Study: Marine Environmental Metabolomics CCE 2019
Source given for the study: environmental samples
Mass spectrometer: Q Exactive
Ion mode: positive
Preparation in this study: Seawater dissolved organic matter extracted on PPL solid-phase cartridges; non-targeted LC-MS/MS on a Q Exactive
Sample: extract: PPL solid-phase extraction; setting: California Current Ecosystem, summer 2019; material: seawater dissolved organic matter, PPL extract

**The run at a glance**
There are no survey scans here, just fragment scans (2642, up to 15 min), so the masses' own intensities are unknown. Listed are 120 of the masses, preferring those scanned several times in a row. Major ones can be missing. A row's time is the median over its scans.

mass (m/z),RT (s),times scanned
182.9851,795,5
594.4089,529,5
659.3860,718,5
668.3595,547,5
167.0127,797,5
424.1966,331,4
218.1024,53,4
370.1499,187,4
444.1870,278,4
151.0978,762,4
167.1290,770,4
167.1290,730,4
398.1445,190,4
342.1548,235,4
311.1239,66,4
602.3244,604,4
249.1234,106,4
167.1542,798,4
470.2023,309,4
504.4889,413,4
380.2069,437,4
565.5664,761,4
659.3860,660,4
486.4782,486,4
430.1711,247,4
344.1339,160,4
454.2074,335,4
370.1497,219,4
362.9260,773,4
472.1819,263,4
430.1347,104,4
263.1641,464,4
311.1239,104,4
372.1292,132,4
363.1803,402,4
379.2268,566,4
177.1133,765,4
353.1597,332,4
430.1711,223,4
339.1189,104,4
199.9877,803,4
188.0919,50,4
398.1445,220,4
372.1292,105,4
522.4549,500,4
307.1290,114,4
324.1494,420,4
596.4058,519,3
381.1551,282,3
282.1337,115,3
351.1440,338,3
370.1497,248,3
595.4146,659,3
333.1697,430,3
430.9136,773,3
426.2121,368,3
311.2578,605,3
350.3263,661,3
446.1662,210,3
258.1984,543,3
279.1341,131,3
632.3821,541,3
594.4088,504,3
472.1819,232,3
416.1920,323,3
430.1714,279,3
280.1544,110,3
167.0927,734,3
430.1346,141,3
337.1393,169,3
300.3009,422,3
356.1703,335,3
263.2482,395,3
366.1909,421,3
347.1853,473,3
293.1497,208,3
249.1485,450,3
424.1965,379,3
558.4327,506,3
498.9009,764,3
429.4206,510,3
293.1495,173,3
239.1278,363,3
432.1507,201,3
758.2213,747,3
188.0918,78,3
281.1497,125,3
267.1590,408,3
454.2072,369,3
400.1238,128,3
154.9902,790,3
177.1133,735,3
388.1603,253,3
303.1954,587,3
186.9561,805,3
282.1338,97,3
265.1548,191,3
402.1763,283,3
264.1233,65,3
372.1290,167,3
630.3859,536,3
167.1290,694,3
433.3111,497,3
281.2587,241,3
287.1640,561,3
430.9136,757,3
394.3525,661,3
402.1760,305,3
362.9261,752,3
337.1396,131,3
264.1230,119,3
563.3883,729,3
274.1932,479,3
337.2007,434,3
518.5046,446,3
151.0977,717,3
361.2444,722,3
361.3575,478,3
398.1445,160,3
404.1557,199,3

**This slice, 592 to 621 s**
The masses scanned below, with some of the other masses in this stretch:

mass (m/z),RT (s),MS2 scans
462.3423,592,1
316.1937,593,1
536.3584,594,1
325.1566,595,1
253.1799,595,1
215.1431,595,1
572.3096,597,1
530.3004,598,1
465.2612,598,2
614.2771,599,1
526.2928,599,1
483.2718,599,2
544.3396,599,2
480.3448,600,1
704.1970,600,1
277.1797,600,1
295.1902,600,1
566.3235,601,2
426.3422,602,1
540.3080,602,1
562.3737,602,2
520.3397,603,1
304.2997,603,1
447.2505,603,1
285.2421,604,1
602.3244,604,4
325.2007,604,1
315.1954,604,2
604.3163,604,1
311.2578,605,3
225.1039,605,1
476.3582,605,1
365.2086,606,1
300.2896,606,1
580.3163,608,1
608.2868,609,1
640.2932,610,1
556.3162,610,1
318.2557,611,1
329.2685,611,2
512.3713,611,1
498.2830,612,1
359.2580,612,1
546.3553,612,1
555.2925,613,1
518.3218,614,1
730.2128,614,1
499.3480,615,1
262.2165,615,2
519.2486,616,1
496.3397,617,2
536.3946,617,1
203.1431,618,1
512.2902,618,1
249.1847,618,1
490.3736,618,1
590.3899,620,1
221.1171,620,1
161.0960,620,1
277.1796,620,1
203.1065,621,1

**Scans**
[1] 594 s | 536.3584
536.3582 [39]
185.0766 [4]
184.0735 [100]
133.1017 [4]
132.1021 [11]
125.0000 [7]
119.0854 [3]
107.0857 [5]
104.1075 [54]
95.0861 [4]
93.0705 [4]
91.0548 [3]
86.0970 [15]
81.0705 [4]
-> Low-mass fragments fit 132.1021 C6H14NO2+, 107.0857 C8H11+, 104.1075 C5H14NO+, 86.0970 C5H12N+. Commonly read as 104.1075 (choline), though other structures fit.

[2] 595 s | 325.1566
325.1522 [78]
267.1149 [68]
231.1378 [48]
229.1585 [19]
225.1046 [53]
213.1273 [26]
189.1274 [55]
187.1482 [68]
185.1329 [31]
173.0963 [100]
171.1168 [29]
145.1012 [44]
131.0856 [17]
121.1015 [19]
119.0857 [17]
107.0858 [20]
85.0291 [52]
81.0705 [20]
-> Low-mass fragments fit 171.1168 C13H15+, 145.1012 C11H13+, 107.0858 C8H11+, 85.0291 C4H5O2+, 81.0705 C6H9+. Candidate ion formulas, none certain: C18H26ClO3+, score 0.14.

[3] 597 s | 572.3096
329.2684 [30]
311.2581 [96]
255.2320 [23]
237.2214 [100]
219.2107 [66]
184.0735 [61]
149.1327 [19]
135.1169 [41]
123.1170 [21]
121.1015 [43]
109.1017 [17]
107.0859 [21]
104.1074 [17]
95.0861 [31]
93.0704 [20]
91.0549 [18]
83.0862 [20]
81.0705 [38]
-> Low-mass fragments fit 135.1169 C10H15+, 123.1170 C9H15+, 107.0859 C8H11+, 95.0861 C7H11+, 81.0705 C6H9+. Candidate ion formulas, none certain: C32H43N3NaO5+, score 0.09.

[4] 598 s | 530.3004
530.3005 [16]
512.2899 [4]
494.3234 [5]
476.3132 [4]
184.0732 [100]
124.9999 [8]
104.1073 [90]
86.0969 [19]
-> Low-mass fragments fit 104.1073 C5H14NO+, 86.0969 C5H12N+. Commonly read as 104.1073 (choline), though other structures fit.

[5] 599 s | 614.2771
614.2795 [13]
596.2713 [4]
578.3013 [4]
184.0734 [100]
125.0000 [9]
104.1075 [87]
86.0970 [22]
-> Low-mass fragments fit 104.1075 C5H14NO+, 86.0970 C5H12N+. Commonly read as 104.1075 (choline), though other structures fit.

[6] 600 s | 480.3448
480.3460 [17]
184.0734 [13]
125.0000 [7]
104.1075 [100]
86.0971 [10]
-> Assigned ions: 184.0734 C5H15NO4P+, 125.0000 C2H6O4P+, 104.1075 C5H14NO+, 86.0971 C5H12N+. Likely the lipid LPC O-16:1 (C24H50NO6P, [M+H]+).

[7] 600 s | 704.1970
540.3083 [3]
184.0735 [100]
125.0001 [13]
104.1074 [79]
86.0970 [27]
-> Low-mass fragments fit 104.1074 C5H14NO+, 86.0970 C5H12N+. Commonly read as 104.1074 (choline), though other structures fit.

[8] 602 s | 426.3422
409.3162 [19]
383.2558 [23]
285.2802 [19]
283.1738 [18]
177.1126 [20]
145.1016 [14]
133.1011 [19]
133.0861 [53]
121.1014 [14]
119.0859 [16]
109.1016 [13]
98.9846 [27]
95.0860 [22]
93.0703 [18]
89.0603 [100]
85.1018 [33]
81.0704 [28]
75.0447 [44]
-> Mass differences fit NH3 to 409.3162. Ion C21H48NO7+, likely [M+NH4]+ of C21H44O7; structure open. Likely class: Organooxygen compounds. This scan alone may not settle the call.
Ranked candidates for C21H44O7 [M+NH4]+: CCCCCCCCCOCCOCCOCCOCCOCCOCCO (0.18); other (0.82)

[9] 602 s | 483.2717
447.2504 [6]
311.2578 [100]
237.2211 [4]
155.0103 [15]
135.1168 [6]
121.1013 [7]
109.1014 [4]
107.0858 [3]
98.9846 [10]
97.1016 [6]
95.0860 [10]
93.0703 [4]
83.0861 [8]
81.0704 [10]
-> Assigned product ions: 155.0103 C3H8O5P+, 95.0860 C7H11+, 81.0704 C6H9+. The ion is C22H44O9P+.

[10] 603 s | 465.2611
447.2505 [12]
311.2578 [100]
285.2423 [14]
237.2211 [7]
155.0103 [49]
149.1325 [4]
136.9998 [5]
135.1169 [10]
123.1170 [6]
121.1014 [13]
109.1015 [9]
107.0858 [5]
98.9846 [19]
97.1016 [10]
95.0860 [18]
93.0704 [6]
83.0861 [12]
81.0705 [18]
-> Assigned product ions: 155.0103 C3H8O5P+, 98.9846 H4O4P+, 95.0860 C7H11+, 81.0705 C6H9+. Ion formula probably C22H42O8P+.

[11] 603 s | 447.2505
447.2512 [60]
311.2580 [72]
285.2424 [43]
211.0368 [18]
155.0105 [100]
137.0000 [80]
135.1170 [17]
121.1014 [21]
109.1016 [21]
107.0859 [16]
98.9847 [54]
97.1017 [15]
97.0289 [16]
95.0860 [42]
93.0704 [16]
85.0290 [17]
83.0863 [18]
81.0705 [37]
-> Assigned ions: 311.2580 C19H35O3+, 155.0105 C3H8O5P+, 137.0000 C3H6O4P+, 98.9847 H4O4P+. Ion formula probably C22H40O7P+.

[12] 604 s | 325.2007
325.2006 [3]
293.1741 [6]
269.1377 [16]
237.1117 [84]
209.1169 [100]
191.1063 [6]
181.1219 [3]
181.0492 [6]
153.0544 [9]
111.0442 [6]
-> Mass differences fit C4H8 to 269.1377. Fragment formulas: 209.1169 C12H17O3+, 191.1063 C12H15O2+, 153.0544 C8H9O3+, 111.0442 C6H7O2+. Ion C18H29O5+, likely [M+H]+ of C18H28O5; structure open.

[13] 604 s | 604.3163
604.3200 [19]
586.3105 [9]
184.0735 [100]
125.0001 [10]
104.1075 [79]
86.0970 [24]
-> Low-mass fragments fit 104.1075 C5H14NO+, 86.0970 C5H12N+. Commonly read as 104.1075 (choline), though other structures fit.

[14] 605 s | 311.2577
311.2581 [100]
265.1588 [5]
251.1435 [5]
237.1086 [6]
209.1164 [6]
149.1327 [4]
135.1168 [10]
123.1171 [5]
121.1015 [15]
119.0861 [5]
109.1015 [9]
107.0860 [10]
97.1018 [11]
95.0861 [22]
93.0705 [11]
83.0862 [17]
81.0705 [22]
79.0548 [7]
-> Fragment formulas: 95.0861 C7H11+, 83.0862 C6H11+, 81.0705 C6H9+. The ion is C19H35O3+.

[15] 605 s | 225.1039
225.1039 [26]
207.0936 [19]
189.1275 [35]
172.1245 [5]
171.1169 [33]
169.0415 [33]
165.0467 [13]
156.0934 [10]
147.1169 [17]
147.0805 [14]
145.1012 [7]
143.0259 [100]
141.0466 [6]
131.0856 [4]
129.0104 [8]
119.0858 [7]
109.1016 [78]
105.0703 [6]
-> Mass differences fit H2O to 207.0936, HCl to 189.1275, C4H8 to 169.0415. Peaks explained: 143.0259 C7H8ClO+, 109.1016 C8H13+. Ion C13H18ClO+, likely [M+H]+ of C13H17ClO; structure open.

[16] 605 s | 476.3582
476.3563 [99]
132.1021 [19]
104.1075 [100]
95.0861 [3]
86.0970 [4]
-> Low-mass fragments fit 132.1021 C6H14NO2+, 104.1075 C5H14NO+. Commonly read as 104.1075 (choline), though other structures fit. Candidate ion formulas, none certain: C25H50NO7+, score 0.79.

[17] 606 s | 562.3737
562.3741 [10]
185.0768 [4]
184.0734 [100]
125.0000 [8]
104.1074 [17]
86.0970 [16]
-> Low-mass fragments fit 104.1074 C5H14NO+, 86.0970 C5H12N+. Commonly read as 104.1074 (choline), though other structures fit.

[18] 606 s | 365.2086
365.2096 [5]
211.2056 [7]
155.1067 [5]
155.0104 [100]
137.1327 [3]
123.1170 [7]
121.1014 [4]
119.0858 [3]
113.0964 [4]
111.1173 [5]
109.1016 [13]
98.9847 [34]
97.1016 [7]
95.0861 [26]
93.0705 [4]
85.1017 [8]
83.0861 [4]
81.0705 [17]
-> Low-mass fragments fit 123.1170 C9H15+, 109.1016 C8H13+, 95.0861 C7H11+, 85.1017 C6H13+, 81.0705 C6H9+. Candidate ion formulas, none certain: C17H34O6P+, score 0.42; C22H30NaO3+, score 0.20.

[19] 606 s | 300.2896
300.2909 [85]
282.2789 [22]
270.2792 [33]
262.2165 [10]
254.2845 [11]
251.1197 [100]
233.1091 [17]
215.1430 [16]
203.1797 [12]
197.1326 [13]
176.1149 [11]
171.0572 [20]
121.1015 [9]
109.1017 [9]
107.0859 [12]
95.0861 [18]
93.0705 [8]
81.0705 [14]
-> Mass differences fit H2O to 282.2789, CH2O to 270.2792, CH2O2 to 254.2845. Fragments: 270.2792 C17H36NO+, 95.0861 C7H11+, 81.0705 C6H9+. The ion is C18H38NO2+.

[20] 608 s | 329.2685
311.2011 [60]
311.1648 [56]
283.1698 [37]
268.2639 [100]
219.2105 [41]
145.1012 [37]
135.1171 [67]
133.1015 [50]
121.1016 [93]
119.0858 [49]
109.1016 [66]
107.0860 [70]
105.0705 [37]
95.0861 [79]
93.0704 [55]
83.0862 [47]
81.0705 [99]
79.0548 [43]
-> Fragments: 135.1171 C10H15+, 109.1016 C8H13+, 107.0860 C8H11+, 95.0861 C7H11+, 93.0704 C7H9+, 81.0705 C6H9+. The ion is C19H37O4+.

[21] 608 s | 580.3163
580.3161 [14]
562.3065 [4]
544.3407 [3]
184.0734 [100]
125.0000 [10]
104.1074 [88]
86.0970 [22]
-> Low-mass fragments fit 104.1074 C5H14NO+, 86.0970 C5H12N+. Commonly read as 104.1074 (choline), though other structures fit.

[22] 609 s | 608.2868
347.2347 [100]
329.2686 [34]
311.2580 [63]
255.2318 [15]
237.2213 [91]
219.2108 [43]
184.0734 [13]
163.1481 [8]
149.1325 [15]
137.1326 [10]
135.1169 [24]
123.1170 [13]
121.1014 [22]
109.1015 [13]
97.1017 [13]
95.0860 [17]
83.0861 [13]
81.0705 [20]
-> Low-mass fragments fit 149.1325 C11H17+, 135.1169 C10H15+, 123.1170 C9H15+, 95.0860 C7H11+, 81.0705 C6H9+.

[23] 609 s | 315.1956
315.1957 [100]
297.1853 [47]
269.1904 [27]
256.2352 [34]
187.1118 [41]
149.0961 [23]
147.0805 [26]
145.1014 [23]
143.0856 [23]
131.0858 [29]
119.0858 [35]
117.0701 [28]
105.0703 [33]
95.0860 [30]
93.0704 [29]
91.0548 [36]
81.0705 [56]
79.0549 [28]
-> Mass differences fit H2O to 297.1853, CH2O2 to 269.1904. Low-mass fragments fit 119.0858 C9H11+, 105.0703 C8H9+, 95.0860 C7H11+, 91.0548 C7H7+, 81.0705 C6H9+. Commonly read as 91.0548 (benzyl or tropylium), though other structures fit.

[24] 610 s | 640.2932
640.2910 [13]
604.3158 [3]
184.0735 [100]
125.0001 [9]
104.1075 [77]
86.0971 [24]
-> Candidate ion formulas, none certain: C24H51NO16P+, score 0.51; C29H47NNaO13+, score 0.18. Top candidate: [M+H]+ of C24H50NO16P. Under C24H51NO16P+: assigned ions: 184.0735 C5H15NO4P+, 125.0001 C2H6O4P+, 104.1075 C5H14NO+, 86.0971 C5H12N+.

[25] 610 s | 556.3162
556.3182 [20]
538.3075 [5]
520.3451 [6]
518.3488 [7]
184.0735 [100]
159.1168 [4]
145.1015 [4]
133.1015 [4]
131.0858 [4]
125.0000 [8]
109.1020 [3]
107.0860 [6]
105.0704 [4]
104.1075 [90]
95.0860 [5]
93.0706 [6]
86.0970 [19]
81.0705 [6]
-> Candidate ion formulas, none certain: C25H52NO8P2+, score 0.77. Top candidate: [M+H]+ of C25H51NO8P2. Under C25H52NO8P2+: fragments: 184.0735 C5H15NO4P+, 125.0000 C2H6O4P+, 104.1075 C5H14NO+, 86.0970 C5H12N+.

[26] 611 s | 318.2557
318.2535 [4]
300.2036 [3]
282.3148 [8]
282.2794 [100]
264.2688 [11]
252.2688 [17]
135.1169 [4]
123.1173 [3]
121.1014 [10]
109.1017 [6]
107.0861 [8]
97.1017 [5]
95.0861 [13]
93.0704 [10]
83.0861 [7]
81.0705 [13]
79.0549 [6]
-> Mass differences fit HCl to 282.2794. Assigned ions: 282.2794 C18H36NO+, 252.2688 C17H34N+, 95.0861 C7H11+, 81.0705 C6H9+. Ion formula probably C18H37ClNO+.

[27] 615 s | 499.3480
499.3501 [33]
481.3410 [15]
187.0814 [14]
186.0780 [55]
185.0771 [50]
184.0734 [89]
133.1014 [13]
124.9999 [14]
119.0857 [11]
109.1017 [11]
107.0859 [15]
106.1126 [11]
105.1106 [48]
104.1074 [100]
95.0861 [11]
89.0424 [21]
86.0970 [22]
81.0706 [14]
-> Low-mass fragments fit 109.1017 C8H13+, 107.0859 C8H11+, 104.1074 C5H14NO+, 86.0970 C5H12N+, 81.0706 C6H9+. Commonly read as 104.1074 (choline), though other structures fit.

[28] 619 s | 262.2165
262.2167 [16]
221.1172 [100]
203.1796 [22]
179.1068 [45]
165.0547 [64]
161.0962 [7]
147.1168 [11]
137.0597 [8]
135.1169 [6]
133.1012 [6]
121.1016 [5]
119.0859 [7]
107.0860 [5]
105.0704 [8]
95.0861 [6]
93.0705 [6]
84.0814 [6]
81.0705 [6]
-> Assigned product ions: 203.1796 C15H23+, 161.0962 C11H13O+, 147.1168 C11H15+, 119.0859 C9H11+, 105.0704 C8H9+, 93.0705 C7H9+. Ion formula probably C17H28NO+. Much of the strong signal is not assigned to this ion.

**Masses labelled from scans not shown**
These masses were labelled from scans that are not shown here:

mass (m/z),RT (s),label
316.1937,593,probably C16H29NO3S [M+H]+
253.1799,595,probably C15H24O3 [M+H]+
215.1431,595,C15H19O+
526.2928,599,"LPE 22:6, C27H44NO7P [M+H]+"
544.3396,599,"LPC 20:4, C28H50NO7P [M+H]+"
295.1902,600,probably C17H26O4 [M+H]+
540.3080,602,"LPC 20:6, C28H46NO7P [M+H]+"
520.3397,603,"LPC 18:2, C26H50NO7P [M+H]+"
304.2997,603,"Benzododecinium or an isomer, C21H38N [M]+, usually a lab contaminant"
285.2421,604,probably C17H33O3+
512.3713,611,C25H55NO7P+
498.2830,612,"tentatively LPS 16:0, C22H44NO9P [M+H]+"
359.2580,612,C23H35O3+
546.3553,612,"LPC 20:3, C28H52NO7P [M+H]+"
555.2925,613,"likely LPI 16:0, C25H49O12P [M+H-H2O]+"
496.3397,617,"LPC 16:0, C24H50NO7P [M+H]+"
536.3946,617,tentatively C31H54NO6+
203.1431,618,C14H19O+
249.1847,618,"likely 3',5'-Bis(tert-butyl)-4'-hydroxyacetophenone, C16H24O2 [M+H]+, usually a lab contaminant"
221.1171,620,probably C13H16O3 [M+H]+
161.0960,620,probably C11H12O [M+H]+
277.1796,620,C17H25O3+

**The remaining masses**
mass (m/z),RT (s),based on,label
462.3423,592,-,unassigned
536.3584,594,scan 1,unassigned
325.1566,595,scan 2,unassigned
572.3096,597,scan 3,unassigned
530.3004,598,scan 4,unassigned
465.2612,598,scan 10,tentatively C22H42O8P+
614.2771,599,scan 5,unassigned
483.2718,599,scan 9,probably C22H44O9P+
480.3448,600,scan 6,"likely LPC O-16:1, C24H50NO6P [M+H]+"
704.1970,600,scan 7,unassigned
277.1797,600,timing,probably [M+H-H2O]+ of the molecule that gives 295.1902 (C17H26O4)
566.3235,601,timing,probably [M+Na]+ of the molecule that gives 544.3396 (LPC 20:4)
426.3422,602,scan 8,probably C21H44O7 [M+NH4]+
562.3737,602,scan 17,unassigned
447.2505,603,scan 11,tentatively C22H40O7P+
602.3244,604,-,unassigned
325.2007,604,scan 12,probably C18H28O5 [M+H]+
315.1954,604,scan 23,unassigned
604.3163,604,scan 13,unassigned
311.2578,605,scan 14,C19H35O3+
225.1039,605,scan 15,probably C13H17ClO [M+H]+
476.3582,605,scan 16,unassigned
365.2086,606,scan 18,unassigned
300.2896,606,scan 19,probably C18H38NO2+
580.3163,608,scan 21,unassigned
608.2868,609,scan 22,unassigned
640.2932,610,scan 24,unassigned
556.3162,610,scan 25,unassigned
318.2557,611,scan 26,tentatively C18H37ClNO+
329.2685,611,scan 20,C19H37O4+
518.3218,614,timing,probably [M+Na]+ of the molecule that gives 496.3397 (LPC 16:0)
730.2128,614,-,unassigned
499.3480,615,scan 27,unassigned
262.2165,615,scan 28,tentatively C17H28NO+ (the spectrum may be mixed)
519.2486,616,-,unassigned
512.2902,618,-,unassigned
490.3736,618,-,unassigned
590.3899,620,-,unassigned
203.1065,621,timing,probably [M+H-H2O]+ of the molecule that gives 221.1171 (C13H16O3)

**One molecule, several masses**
- At 599 s, 2 masses probably come from one molecule, LPC 20:4 (C28H50NO7P): 544.3396 [M+H]+ and 566.3235 [M+Na]+.
- At 600 s, 2 masses probably come from one molecule, C17H26O4: 295.1902 [M+H]+ and 277.1797 [M+H-H2O]+.
- At 617 s, 2 masses probably come from one molecule, LPC 16:0 (C24H50NO7P): 496.3397 [M+H]+ and 518.3218 [M+Na]+.
- At 620 s, 2 masses probably come from one molecule, C13H16O3: 221.1171 [M+H]+ and 203.1065 [M+H-H2O]+.